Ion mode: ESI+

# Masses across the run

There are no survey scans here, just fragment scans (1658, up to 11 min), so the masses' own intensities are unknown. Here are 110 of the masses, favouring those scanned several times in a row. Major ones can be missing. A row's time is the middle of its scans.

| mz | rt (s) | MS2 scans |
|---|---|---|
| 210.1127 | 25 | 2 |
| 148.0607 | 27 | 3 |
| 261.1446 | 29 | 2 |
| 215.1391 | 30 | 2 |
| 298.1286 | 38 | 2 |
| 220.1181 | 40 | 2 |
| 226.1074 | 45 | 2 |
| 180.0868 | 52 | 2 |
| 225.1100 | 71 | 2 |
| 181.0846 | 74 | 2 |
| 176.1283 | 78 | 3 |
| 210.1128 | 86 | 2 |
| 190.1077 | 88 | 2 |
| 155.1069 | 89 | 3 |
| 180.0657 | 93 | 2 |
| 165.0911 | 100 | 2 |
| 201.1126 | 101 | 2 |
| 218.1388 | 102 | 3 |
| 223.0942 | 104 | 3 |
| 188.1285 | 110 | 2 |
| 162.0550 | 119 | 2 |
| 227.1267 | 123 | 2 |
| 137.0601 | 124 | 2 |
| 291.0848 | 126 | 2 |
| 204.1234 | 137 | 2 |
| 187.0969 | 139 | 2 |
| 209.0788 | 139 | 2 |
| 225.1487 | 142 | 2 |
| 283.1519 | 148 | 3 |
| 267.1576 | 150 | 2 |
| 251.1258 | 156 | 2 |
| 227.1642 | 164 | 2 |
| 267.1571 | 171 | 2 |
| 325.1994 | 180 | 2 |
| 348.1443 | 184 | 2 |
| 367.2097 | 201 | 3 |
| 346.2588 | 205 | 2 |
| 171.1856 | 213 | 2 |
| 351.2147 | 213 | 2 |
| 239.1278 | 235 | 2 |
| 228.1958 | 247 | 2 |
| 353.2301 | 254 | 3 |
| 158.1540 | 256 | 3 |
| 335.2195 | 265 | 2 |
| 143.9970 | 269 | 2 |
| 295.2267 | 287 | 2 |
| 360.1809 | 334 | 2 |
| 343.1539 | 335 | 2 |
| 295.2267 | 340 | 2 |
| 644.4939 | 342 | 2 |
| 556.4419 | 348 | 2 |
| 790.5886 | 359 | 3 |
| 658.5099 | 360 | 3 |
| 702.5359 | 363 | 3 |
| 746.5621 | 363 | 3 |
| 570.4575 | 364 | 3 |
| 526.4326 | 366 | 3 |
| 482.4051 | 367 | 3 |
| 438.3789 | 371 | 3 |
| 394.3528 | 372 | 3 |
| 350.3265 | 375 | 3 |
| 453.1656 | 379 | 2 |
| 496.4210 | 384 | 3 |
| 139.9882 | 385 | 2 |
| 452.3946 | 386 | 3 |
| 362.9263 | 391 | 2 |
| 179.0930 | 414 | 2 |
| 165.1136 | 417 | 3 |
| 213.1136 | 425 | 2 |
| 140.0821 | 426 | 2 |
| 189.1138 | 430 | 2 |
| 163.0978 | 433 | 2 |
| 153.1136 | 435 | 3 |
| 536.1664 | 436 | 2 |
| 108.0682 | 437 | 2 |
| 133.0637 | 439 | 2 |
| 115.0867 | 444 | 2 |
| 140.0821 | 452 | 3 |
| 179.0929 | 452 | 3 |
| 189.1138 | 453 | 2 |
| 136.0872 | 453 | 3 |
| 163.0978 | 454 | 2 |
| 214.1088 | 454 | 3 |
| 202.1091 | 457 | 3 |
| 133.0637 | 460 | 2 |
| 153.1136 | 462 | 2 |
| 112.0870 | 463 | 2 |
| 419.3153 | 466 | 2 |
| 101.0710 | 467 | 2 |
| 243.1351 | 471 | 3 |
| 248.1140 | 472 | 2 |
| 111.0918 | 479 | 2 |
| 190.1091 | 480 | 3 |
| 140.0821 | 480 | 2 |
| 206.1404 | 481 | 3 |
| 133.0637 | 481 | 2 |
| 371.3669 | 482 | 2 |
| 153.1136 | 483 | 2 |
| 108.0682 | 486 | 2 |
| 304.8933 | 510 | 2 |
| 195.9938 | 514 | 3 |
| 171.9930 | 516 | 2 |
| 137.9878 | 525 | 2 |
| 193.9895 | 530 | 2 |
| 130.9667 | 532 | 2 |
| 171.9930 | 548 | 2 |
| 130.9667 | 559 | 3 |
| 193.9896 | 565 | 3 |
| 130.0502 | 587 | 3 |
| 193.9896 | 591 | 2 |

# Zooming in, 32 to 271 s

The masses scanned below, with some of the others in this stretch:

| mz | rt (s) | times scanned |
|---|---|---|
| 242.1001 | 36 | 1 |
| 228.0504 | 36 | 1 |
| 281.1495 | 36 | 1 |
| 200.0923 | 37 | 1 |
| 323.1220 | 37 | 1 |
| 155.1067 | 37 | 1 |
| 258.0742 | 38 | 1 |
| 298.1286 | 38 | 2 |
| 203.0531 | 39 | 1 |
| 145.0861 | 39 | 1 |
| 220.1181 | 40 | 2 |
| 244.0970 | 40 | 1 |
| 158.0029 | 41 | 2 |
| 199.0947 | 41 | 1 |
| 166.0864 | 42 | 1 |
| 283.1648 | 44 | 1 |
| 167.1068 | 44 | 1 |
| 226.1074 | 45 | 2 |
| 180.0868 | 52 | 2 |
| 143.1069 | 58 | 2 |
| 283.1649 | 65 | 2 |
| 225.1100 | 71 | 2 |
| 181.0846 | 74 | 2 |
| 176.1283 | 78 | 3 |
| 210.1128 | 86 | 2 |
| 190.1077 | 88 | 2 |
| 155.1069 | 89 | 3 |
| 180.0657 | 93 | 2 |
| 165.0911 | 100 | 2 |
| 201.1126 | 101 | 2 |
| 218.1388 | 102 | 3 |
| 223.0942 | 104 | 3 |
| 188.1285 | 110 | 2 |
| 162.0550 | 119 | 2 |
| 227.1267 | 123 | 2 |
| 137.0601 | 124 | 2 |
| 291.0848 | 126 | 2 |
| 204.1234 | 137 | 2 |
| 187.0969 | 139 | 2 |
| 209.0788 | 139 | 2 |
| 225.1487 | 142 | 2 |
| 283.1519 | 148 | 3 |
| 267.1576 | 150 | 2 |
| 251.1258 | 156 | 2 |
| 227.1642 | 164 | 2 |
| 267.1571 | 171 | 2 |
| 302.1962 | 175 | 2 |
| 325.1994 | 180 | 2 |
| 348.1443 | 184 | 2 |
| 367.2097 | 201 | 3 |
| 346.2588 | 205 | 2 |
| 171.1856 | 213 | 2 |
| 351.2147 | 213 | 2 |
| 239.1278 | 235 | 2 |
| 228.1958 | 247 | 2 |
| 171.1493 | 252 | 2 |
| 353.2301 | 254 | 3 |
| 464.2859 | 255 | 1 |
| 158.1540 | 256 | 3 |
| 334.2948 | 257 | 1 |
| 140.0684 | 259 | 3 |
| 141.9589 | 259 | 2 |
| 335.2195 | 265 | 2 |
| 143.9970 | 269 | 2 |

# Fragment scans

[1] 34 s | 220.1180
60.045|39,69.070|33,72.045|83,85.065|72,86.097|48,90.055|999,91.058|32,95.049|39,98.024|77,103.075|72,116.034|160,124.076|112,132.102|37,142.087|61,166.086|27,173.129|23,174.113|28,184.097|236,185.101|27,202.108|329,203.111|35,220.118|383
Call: Putatively pantothenic acid (C9H17NO5, [M+H]+): CC(C)(CO)C(O)C(=O)NCCC(=O)O. Compound class: Organic oxygen compounds / Organooxygen compounds.

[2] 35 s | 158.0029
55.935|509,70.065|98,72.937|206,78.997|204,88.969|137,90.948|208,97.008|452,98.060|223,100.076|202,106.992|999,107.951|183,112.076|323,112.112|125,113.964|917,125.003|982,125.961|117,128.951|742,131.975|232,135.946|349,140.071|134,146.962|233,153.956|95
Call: Likely inorganic or metal-containing ion.

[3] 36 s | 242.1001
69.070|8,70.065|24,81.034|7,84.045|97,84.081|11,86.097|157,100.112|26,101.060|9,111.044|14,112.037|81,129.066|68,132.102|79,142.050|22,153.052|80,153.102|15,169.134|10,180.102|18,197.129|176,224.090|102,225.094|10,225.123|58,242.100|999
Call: Appears at about the same time as scan 1, and together they fit one molecule, C9H17NO5, as [M+H]+ there and [M+Na]+ here. That would make the ion C9H17NNaO5+.

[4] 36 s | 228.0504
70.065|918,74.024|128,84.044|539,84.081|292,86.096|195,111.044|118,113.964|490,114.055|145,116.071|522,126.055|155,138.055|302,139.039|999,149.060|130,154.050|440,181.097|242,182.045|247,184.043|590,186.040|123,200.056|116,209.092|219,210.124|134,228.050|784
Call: Mass differences fit CO to 200.056, C2H2O to 186.040, CH2O2 to 182.045, C2H2O3 to 154.050. Likely formula C9H9NO6 ([M+H]+, ion C9H10NO6+).

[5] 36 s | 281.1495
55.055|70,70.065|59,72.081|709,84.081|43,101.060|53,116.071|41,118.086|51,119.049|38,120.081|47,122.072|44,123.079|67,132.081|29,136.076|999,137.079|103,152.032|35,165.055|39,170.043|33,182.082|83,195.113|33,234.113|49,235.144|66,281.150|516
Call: [M+H]+ of C14H20N2O4; a weak lead is Val-Tyr, CC(C)C(N)C(=O)NC(Cc1ccc(O)cc1)C(=O)O or something close to it. Likely class: Carboxylic acids and derivatives.
Possible structures for C14H20N2O4 [M+H]+ (probability): Val-Tyr, CC(C)C(N)C(=O)NC(Cc1ccc(O)cc1)C(=O)O: 22% | Tyrosyl-Valine, CC(C)C(NC(=O)C(N)Cc1ccc(O)cc1)C(=O)O: 5% | none of these: 73%

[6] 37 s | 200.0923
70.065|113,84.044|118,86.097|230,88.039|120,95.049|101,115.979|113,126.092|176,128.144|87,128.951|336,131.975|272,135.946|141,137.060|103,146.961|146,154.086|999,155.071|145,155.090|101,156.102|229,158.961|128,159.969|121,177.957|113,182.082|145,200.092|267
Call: Mass differences fit CO2 to 156.102, CH3NO to 155.071, CH2O2 to 154.086, C2H2O3 to 126.092. Best ion formula, uncertain: C9H14NO4+. Likely class: Carboxylic acids and derivatives.

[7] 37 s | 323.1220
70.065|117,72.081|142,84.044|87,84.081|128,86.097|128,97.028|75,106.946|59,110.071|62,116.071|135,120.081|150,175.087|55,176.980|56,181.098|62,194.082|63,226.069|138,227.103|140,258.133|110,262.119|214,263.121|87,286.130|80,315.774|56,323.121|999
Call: Best ion formula, uncertain: C13H20N2NaO6+. This ion alone may not settle the call.

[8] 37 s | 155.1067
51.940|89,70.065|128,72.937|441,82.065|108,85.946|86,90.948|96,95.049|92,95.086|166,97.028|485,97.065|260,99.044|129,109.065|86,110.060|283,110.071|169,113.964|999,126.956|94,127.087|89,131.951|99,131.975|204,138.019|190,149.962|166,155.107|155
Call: Mass differences fit C4H8 to 99.044, C2H4O2 to 95.086. By mass alone: 110.071 C5H8N3+, 110.060 C6H8NO+, 97.065 C6H9O+, 97.028 C5H5O2+, 95.086 C7H11+. Commonly read as 110.071 (histidine immonium), though other structures fit. No formula scored well. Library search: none.

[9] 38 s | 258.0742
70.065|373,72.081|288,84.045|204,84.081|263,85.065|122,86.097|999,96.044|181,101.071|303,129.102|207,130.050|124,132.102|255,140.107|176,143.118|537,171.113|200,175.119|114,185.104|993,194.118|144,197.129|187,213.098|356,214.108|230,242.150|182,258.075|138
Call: Appears at about the same time as scan 1, and together they fit one molecule, C9H17NO5, as [M+H]+ there and [M+K]+ here. From this scan alone: Best ion formula, uncertain: C12H13NNaO4+. This ion alone may not settle the call. Much of the strong signal is not assigned to this ion.

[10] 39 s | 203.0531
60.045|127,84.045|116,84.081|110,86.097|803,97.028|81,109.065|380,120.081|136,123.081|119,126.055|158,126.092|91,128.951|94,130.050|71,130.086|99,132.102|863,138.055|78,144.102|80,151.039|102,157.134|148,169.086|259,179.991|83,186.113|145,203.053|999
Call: Best ion formula, uncertain: C7H8N4NaO2+. This ion alone may not settle the call. Much of the strong signal is not assigned to this ion.

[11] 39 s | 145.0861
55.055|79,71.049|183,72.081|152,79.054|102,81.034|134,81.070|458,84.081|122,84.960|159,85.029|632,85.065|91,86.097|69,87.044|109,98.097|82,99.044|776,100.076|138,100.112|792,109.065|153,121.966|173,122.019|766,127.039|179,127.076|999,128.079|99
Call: Mass differences fit H2O to 127.076, 2 H2O to 109.065, C2H6O to 99.044, CH2O2 + H2O to 81.070. By mass alone: 127.076 C7H11O2+, 99.044 C5H7O2+, 85.029 C4H5O2+, 81.070 C6H9+, 71.049 C4H7O+. No formula scored well. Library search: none.

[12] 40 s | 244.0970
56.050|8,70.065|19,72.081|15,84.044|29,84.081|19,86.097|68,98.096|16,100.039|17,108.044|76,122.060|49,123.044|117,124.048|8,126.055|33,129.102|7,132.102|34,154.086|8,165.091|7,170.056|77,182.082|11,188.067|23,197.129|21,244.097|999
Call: Likely formula C14H13NO3 ([M+H]+, ion C14H14NO3+). A better scan would help confirm this.

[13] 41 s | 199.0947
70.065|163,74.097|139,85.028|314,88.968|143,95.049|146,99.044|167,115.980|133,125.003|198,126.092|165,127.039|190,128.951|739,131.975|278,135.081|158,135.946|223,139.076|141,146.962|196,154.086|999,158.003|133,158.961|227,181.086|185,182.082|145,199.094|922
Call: By mass alone: 154.086 C8H12NO2+, 127.039 C6H7O3+, 126.092 C7H12NO+, 99.044 C5H7O2+, 85.028 C4H5O2+. No formula scored well. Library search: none.

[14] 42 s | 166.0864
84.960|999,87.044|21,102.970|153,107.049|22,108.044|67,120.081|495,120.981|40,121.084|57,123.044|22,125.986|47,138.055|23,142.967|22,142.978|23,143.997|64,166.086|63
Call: Mass differences fit CH2O2 to 120.081. The ion is C9H12NO2+. Much of the strong signal is not assigned to this ion.

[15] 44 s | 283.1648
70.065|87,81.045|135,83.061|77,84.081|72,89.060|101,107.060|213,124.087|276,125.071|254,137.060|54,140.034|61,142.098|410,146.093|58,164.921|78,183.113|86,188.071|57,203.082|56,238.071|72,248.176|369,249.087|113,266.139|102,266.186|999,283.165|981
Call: Mass differences fit NH3 to 266.139. Best ion formula, uncertain: C14H23N2O4+. A better scan would help confirm this.

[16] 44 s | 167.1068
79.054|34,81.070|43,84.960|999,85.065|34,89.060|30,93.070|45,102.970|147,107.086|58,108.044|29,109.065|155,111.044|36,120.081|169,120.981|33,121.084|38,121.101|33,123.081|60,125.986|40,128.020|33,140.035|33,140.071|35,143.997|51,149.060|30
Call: By mass alone: 123.081 C8H11O+, 120.081 C8H10N+, 109.065 C7H9O+, 107.086 C8H11+. Commonly read as 120.081 (phenylalanine immonium), though other structures fit. No formula scored well. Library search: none.

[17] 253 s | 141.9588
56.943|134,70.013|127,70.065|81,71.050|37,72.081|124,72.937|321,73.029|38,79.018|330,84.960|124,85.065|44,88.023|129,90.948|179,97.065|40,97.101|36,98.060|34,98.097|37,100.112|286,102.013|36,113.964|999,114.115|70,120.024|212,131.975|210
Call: Probably not a sample metabolite as such: iron adduct ion, FeC3H4NO2+.

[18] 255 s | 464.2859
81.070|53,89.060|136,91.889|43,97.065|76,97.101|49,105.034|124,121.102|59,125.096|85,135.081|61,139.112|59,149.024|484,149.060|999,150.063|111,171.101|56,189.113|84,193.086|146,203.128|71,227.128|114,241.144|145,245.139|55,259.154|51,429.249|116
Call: Mass differences fit H2O + NH3 to 429.249. Best ion formula, uncertain: C22H42NO9+.

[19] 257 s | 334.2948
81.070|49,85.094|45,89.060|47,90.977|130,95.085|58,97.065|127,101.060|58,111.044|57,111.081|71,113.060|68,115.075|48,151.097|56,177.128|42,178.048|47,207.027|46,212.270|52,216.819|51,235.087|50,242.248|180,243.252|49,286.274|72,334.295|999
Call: Best ion formula, uncertain: C18H40NO4+. A better scan would help confirm this.
Possible structures for C18H36O4 [M+NH4]+ (probability): 9,10-Dihydroxystearic acid, CCCCCCCCC(O)C(O)CCCCCCCC(=O)O: 10% | none of these: 90%

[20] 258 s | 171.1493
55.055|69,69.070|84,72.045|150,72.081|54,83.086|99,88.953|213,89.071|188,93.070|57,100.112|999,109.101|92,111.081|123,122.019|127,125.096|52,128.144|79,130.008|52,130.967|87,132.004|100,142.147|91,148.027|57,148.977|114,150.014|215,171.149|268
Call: Likely formula C9H18N2O ([M+H]+, ion C9H19N2O+).

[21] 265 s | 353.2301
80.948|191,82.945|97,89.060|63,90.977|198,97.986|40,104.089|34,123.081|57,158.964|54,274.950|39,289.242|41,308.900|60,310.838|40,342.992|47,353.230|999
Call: Best ion formula, uncertain: C18H34NaO5+. A better scan would help confirm this.

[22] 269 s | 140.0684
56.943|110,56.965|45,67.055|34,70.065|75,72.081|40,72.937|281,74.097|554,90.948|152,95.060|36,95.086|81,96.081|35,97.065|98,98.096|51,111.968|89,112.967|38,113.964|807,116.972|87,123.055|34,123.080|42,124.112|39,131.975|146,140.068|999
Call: By mass alone: 70.065 C4H8N+. No formula scored well. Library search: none.

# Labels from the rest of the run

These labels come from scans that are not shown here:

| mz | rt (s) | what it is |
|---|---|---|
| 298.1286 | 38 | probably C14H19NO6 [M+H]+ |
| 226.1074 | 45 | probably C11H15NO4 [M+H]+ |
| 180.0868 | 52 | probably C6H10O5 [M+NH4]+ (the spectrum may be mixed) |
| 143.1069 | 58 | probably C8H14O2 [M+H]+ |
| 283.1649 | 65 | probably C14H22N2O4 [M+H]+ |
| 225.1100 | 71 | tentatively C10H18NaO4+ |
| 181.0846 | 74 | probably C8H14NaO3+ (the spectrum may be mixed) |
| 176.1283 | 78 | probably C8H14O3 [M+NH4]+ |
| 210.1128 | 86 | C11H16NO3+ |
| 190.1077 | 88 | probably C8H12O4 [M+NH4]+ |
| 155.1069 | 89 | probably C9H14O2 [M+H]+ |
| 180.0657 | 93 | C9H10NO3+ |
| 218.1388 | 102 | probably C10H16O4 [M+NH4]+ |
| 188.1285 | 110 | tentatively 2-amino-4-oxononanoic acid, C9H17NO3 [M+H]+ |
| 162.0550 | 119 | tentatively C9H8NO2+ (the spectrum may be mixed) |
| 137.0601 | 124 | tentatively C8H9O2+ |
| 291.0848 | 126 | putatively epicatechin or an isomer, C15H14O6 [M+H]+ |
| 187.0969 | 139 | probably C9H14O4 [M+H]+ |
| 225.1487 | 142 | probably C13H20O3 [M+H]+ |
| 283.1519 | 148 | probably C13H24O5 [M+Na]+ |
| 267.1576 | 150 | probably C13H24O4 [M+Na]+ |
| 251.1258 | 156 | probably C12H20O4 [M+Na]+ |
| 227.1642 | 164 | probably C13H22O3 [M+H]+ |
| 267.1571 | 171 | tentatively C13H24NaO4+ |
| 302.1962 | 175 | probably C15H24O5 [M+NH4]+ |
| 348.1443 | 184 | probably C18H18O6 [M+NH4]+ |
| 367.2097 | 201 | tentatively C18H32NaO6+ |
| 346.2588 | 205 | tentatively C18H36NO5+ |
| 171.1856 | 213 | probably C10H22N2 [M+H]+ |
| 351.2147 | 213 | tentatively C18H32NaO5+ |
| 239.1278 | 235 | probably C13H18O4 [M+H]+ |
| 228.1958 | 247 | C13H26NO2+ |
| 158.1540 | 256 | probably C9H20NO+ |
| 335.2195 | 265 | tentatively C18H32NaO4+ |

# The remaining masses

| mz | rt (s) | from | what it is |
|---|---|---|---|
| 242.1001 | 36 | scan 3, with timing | probably [M+Na]+ of the molecule that gives 220.1181 (putatively pantothenic acid) |
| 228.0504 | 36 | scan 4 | probably C9H9NO6 [M+H]+ |
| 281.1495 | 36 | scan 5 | tentatively Val-Tyr or an isomer, C14H20N2O4 [M+H]+ |
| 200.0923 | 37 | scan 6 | tentatively C9H14NO4+ |
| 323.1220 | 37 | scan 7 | tentatively C13H20N2NaO6+ |
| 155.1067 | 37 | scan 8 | unknown |
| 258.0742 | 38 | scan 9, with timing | tentatively C12H13NNaO4+ (the spectrum may be mixed), though it may just be [M+K]+ of the molecule that gives 220.1181 (putatively pantothenic acid) |
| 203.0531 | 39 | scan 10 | tentatively C7H8N4NaO2+ (the spectrum may be mixed) |
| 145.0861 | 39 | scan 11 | unknown |
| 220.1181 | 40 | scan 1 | putatively pantothenic acid, C9H17NO5 [M+H]+ |
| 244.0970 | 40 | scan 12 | probably C14H13NO3 [M+H]+ |
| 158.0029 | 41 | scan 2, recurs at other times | probably an inorganic or metal-containing ion (perhaps background, or a peak's tail) |
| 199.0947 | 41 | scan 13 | unknown |
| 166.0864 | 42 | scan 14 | probably C9H12NO2+ (the spectrum may be mixed) |
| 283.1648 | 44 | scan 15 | tentatively C14H23N2O4+ |
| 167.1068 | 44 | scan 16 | unknown |
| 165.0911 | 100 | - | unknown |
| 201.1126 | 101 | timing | probably [M+H]+ of the molecule that gives 218.1388 (C10H16O4) |
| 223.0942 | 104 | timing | probably [M+Na]+ of the molecule that gives 218.1388 (C10H16O4) |
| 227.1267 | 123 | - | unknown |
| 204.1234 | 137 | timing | probably [M+NH4]+ of the molecule that gives 187.0969 (C9H14O4) |
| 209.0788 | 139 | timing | probably [M+Na]+ of the molecule that gives 187.0969 (C9H14O4) |
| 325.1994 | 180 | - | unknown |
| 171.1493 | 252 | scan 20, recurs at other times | probably C9H18N2O [M+H]+ (perhaps background, or a peak's tail) |
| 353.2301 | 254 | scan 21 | tentatively C18H34NaO5+ |
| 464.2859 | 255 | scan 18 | tentatively C22H42NO9+ |
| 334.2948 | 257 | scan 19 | tentatively C18H40NO4+ |
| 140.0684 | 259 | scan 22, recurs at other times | unknown (perhaps background, or a peak's tail) |
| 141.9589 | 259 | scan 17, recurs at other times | probably an iron adduct ion (perhaps background, or a peak's tail) |
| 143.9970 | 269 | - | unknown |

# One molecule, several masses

- At 40 s, 2 masses probably come from one molecule, putatively pantothenic acid (C9H17NO5): 220.1181 [M+H]+ and 242.1001 [M+Na]+.
- At 102 s, 3 masses probably come from one molecule, C10H16O4: 218.1388 [M+NH4]+, 201.1126 [M+H]+ and 223.0942 [M+Na]+.
- At 139 s, 3 masses probably come from one molecule, C9H14O4: 187.0969 [M+H]+, 209.0788 [M+Na]+ and 204.1234 [M+NH4]+.